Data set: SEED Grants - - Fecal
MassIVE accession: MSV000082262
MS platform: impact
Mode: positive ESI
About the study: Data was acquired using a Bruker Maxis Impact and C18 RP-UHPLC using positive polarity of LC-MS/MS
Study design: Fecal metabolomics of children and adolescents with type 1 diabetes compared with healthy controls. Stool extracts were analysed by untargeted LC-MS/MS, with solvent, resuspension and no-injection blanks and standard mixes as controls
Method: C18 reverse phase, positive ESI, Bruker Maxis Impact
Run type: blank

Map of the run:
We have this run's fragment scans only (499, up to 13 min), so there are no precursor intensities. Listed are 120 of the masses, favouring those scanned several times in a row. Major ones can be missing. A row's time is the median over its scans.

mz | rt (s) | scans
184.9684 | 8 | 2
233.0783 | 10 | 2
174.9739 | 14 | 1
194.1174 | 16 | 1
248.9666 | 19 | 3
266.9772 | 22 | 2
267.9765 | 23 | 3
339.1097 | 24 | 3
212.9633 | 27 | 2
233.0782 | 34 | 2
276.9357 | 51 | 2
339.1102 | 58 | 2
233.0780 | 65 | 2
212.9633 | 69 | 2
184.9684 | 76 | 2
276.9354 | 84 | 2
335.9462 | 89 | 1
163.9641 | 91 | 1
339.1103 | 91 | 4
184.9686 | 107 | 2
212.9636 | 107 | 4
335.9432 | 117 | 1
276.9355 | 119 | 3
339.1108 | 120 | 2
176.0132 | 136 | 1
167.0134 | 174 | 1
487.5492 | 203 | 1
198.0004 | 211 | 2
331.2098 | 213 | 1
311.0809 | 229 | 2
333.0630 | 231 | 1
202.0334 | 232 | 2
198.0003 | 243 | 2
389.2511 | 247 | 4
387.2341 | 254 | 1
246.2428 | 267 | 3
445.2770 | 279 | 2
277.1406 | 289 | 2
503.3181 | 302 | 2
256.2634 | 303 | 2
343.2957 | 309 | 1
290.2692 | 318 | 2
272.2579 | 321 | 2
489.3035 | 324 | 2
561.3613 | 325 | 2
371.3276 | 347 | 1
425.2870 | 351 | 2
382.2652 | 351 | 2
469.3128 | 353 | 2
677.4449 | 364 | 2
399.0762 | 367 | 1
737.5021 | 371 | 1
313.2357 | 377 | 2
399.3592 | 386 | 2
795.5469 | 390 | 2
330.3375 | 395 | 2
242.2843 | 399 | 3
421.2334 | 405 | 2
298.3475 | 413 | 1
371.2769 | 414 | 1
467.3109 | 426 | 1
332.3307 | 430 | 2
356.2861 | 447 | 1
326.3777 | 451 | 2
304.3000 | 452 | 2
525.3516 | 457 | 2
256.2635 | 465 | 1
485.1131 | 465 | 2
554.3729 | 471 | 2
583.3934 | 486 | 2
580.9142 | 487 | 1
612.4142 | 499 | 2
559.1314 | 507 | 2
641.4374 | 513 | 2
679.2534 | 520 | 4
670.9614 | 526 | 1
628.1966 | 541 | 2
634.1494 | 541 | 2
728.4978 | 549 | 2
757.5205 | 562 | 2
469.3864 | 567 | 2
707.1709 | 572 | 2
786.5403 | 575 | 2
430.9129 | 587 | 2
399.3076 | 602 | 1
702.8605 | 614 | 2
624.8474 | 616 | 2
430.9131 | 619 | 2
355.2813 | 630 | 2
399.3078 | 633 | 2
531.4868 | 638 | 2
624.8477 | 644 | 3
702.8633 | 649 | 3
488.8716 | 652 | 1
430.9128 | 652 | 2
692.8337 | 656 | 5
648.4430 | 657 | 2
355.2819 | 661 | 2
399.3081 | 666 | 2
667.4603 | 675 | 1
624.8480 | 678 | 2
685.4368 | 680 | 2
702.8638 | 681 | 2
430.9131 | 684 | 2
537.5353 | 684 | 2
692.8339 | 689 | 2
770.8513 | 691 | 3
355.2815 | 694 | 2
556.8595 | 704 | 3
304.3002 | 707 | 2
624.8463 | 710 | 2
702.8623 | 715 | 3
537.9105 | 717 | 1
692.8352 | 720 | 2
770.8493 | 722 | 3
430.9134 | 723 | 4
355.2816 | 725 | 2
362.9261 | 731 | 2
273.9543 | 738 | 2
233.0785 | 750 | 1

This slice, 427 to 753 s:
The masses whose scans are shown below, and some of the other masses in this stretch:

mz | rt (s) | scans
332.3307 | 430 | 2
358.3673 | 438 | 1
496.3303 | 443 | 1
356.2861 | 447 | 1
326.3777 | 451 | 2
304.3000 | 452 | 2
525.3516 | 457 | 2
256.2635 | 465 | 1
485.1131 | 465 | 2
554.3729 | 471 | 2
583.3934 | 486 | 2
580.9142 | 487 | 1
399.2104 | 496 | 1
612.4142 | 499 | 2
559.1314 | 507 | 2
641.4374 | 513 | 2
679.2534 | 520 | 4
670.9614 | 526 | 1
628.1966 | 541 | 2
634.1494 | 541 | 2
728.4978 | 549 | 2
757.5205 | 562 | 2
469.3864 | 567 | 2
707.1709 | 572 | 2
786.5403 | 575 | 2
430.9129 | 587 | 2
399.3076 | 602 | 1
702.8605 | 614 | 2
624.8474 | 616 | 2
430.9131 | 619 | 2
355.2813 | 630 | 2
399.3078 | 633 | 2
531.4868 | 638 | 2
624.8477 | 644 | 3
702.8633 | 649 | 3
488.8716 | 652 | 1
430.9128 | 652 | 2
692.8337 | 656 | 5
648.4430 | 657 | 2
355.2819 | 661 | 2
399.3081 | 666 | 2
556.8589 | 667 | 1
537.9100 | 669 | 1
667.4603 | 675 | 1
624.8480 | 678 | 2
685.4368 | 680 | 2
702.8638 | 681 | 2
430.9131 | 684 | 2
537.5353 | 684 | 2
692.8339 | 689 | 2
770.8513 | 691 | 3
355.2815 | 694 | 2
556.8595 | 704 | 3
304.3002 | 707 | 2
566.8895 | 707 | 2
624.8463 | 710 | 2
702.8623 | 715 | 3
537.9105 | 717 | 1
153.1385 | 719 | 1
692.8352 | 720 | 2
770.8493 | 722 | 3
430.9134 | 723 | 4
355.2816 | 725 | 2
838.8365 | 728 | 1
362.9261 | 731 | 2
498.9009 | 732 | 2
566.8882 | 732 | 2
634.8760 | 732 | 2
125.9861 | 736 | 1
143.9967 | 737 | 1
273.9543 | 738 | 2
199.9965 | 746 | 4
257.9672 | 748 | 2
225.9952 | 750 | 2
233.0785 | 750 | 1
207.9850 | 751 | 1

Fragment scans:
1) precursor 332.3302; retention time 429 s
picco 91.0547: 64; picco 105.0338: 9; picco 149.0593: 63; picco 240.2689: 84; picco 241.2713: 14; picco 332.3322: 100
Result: Ion formula C23H42N+; adduct and structure open. Likely class: Benzene and substituted derivatives.
Peak assignments: 91.0547 C7H7+; 240.2689 C16H34N+ (C7H8 lost); 332.3322 C23H42N+ precursor

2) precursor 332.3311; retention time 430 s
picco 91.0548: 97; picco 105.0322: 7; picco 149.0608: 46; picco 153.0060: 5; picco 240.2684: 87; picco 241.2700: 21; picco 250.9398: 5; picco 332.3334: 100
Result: Ion formula C23H42N+; adduct and structure open. Likely class: Benzene and substituted derivatives.
Peak assignments: 91.0548 C7H7+; 240.2684 C16H34N+ (C7H8 lost); 332.3334 C23H42N+ precursor

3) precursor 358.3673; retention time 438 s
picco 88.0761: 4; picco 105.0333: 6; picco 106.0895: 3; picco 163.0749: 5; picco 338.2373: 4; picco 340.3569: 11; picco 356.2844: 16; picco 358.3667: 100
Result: Ion formula C22H48NO2+; adduct and structure open.

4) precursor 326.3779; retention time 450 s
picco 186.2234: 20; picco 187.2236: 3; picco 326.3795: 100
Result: Didecyl-dimethylammonium, CCCCCCCCCC[N+](C)(C)CCCCCCCCCC or a close isomer (C22H48N, [M]+). Likely class: Organonitrogen compounds.
Peak assignments: 186.2234 C12H28N+; 326.3795 C22H48N+ precursor

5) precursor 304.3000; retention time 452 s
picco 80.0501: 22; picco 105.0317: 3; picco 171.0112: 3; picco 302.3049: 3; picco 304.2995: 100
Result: Ion formula C21H38N+; adduct and structure open. Likely class: Pyridines and derivatives.
Peak assignments: 80.0501 C5H6N+; 304.2995 C21H38N+ precursor

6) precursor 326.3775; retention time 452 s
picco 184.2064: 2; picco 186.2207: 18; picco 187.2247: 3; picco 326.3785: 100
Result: Didecyl-dimethylammonium, CCCCCCCCCC[N+](C)(C)CCCCCCCCCC or a close isomer (C22H48N, [M]+). Likely class: Organonitrogen compounds.
Peak assignments: 184.2064 C12H26N+; 186.2207 C12H28N+; 326.3785 C22H48N+ precursor

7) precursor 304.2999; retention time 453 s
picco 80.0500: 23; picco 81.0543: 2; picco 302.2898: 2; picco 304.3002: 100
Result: Ion formula C21H38N+; adduct and structure open. Likely class: Pyridines and derivatives.
Peak assignments: 80.0500 C5H6N+; 304.3002 C21H38N+ precursor

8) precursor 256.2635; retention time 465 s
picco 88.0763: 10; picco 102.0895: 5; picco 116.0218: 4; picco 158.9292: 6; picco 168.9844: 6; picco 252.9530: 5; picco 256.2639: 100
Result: Ion C16H34NO+, likely [M+H]+ of C16H33NO; structure open.

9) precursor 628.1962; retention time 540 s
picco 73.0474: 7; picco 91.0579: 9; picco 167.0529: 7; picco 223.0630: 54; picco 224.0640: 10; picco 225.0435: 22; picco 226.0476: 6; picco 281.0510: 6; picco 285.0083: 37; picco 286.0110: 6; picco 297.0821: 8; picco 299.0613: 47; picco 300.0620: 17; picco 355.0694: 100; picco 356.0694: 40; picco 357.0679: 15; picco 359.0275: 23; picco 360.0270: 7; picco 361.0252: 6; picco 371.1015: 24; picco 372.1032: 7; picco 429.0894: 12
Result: Likely siloxane background ion.

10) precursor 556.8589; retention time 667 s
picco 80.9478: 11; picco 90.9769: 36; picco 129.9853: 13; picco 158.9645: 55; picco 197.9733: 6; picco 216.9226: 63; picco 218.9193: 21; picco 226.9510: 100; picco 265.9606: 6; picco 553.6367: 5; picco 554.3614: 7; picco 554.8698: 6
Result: Likely inorganic or metal-containing ion.

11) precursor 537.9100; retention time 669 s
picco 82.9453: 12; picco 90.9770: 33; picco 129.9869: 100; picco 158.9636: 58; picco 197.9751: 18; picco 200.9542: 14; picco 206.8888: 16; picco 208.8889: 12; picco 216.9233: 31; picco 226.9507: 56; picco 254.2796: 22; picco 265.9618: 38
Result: Likely inorganic or metal-containing ion.

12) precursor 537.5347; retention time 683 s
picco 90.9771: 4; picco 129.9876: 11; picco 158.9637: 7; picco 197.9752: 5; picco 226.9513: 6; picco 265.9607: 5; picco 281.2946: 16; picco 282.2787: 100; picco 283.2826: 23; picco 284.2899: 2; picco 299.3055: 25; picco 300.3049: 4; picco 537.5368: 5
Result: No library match. Candidate ion formulas, none certain: C34H69N2O2+, score 0.32.

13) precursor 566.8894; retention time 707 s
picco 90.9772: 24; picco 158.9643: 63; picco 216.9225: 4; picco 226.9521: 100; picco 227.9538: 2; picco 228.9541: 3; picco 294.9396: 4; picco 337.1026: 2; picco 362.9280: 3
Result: Likely salt cluster ion.

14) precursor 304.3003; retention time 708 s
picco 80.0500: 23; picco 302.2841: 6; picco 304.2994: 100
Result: Best ion formula, uncertain: C21H38N+. This scan alone may not settle the call.
Peak assignments: 80.0500 C5H6N+; 304.2994 C21H38N+ precursor

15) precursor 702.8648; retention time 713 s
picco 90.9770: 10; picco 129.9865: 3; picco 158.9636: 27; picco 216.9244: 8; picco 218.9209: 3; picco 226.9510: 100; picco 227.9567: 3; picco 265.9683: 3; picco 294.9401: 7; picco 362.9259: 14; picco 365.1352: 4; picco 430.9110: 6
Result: Likely salt cluster ion. This scan alone may not settle the call.

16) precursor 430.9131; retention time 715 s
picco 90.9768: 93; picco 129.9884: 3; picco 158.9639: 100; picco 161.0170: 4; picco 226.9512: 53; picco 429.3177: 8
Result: Likely salt cluster ion.

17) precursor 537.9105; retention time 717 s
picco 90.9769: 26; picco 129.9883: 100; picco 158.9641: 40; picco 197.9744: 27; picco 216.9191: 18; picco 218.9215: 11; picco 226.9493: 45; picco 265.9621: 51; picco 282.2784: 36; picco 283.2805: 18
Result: Likely inorganic or metal-containing ion.

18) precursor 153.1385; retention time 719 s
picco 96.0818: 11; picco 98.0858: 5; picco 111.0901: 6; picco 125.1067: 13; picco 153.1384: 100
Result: Ion formula C9H17N2+; adduct and structure open. Likely class: Azepanes.
Peak assignments: 96.0818 C6H10N+ (C3H7N lost); 111.0901 C6H11N2+ (C3H6 lost); 125.1067 C7H13N2+ (C2H4 lost); 153.1384 C9H17N2+ precursor

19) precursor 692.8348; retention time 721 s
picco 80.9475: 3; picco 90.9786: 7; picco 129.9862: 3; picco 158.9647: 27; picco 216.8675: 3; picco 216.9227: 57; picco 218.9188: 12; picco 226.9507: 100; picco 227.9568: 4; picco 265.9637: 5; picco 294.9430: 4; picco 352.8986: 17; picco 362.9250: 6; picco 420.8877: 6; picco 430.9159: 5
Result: Likely inorganic or metal-containing ion.

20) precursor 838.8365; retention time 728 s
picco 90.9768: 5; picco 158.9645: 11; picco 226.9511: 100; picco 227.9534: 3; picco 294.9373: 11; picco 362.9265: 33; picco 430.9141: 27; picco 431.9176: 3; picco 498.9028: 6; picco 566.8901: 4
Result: Likely salt cluster ion.

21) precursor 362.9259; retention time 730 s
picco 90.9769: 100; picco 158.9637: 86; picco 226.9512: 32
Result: Likely salt cluster ion.

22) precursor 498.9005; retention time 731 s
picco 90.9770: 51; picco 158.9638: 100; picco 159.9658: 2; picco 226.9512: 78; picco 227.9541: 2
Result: Likely salt cluster ion.

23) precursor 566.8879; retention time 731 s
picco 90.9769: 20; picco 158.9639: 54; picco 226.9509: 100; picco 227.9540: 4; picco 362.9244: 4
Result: Likely salt cluster ion.

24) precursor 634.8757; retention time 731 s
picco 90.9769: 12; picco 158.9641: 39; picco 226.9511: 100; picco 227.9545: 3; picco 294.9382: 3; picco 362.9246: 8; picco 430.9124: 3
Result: Likely salt cluster ion.

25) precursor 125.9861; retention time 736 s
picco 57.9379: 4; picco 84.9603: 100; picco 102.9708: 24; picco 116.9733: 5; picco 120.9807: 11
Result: Reads as calcium adduct ion (CaC3H4NO2+).

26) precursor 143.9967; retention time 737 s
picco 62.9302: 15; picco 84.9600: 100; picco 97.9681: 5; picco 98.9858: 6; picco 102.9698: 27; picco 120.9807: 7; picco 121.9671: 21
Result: Likely inorganic or metal-containing ion.

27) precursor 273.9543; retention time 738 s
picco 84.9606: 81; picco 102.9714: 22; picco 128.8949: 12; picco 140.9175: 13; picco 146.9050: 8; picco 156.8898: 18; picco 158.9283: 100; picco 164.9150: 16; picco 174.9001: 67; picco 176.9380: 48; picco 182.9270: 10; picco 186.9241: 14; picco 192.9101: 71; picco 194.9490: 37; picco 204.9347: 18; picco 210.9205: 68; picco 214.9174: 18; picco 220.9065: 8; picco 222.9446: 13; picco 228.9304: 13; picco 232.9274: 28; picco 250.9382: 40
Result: Likely inorganic or metal-containing ion.

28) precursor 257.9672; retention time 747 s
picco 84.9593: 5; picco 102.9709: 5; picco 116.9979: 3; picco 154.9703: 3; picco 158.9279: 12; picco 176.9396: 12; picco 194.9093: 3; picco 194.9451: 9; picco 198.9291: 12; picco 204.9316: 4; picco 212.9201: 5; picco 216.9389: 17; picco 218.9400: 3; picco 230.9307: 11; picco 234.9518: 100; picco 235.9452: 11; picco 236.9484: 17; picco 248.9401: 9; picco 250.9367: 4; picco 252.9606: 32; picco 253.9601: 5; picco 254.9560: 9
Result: Likely inorganic or metal-containing ion.

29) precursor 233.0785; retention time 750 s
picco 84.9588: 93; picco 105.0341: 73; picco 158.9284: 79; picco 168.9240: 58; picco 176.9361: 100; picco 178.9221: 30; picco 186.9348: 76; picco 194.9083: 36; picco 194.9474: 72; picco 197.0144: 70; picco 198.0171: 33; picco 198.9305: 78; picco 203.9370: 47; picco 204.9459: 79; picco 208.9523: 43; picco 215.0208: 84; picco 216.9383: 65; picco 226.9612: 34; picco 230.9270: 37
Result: Likely inorganic or metal-containing ion. This scan alone may not settle the call.

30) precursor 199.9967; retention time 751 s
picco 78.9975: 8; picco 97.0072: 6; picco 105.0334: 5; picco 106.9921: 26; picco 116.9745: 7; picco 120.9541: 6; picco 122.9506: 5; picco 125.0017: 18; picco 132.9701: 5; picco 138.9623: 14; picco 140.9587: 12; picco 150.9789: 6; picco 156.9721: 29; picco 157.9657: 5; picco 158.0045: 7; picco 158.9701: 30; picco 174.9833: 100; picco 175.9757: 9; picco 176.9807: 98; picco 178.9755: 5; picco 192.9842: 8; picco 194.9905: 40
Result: Likely inorganic or metal-containing ion.

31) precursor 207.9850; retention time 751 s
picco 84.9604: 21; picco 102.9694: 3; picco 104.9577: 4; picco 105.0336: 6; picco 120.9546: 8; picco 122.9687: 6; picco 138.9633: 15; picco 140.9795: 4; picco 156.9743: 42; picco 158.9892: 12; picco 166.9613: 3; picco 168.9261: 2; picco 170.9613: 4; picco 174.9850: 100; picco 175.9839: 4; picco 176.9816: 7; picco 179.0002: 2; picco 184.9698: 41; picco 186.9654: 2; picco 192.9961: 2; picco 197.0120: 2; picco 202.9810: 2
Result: Likely inorganic or metal-containing ion.

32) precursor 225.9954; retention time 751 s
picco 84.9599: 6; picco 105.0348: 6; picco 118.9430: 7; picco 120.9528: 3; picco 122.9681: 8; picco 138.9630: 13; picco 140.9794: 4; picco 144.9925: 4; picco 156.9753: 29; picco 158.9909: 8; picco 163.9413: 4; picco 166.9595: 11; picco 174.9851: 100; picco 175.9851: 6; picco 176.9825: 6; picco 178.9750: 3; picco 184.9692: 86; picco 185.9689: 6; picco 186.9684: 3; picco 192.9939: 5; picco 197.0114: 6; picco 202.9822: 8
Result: Likely inorganic or metal-containing ion.

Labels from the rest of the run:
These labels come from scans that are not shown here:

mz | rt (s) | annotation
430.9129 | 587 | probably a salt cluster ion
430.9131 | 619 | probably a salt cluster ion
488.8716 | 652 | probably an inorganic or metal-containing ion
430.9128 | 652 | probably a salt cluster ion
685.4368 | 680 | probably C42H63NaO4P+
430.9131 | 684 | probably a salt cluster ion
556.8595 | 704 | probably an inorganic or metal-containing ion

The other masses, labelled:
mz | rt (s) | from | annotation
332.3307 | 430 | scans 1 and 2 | C23H42N+
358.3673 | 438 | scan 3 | probably C22H48NO2+
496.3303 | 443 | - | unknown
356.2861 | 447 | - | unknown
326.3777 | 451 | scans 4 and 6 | Didecyl-dimethylammonium or an isomer, C22H48N [M]+, usually a lab contaminant
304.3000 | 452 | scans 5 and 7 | C21H38N+
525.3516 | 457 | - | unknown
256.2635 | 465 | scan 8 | probably C16H33NO [M+H]+
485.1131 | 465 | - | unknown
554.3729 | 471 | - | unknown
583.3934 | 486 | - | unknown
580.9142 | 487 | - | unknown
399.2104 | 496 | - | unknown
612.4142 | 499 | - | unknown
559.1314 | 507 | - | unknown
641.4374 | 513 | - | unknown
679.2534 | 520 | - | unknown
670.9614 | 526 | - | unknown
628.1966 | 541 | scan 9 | probably a siloxane background ion
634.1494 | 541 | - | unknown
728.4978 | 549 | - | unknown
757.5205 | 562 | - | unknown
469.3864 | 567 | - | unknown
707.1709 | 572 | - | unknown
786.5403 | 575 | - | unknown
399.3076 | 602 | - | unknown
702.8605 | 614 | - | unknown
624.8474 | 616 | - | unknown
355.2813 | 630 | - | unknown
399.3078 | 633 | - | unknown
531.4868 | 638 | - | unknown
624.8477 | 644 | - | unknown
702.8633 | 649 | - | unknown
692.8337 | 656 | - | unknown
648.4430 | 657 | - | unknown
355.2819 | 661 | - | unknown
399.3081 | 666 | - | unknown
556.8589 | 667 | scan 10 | probably an inorganic or metal-containing ion
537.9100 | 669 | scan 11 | probably an inorganic or metal-containing ion
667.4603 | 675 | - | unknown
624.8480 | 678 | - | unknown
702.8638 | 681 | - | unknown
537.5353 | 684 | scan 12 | unknown
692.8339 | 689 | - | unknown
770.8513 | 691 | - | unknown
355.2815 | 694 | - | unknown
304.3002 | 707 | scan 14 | tentatively C21H38N+
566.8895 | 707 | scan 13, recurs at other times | probably a salt cluster ion (perhaps background, or a peak's tail)
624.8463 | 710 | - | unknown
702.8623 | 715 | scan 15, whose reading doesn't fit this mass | unknown
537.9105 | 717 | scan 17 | probably an inorganic or metal-containing ion
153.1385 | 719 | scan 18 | C9H17N2+
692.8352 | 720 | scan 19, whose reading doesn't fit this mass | unknown
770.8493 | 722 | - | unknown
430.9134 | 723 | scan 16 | probably a salt cluster ion
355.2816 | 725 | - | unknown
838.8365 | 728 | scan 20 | probably a salt cluster ion
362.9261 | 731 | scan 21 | probably a salt cluster ion
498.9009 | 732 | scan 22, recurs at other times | probably a salt cluster ion (perhaps background, or a peak's tail)
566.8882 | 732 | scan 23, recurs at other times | probably a salt cluster ion (perhaps background, or a peak's tail)
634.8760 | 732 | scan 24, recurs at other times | probably a salt cluster ion (perhaps background, or a peak's tail)
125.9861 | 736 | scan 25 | probably a calcium adduct ion
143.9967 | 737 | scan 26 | probably an inorganic or metal-containing ion
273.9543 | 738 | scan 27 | probably an inorganic or metal-containing ion
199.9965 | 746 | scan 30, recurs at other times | probably an inorganic or metal-containing ion (perhaps background, or a peak's tail)
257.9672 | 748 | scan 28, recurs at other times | probably an inorganic or metal-containing ion (perhaps background, or a peak's tail)
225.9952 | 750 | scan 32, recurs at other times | probably an inorganic or metal-containing ion (perhaps background, or a peak's tail)
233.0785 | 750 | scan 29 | probably an inorganic or metal-containing ion
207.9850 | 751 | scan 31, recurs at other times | probably an inorganic or metal-containing ion (perhaps background, or a peak's tail)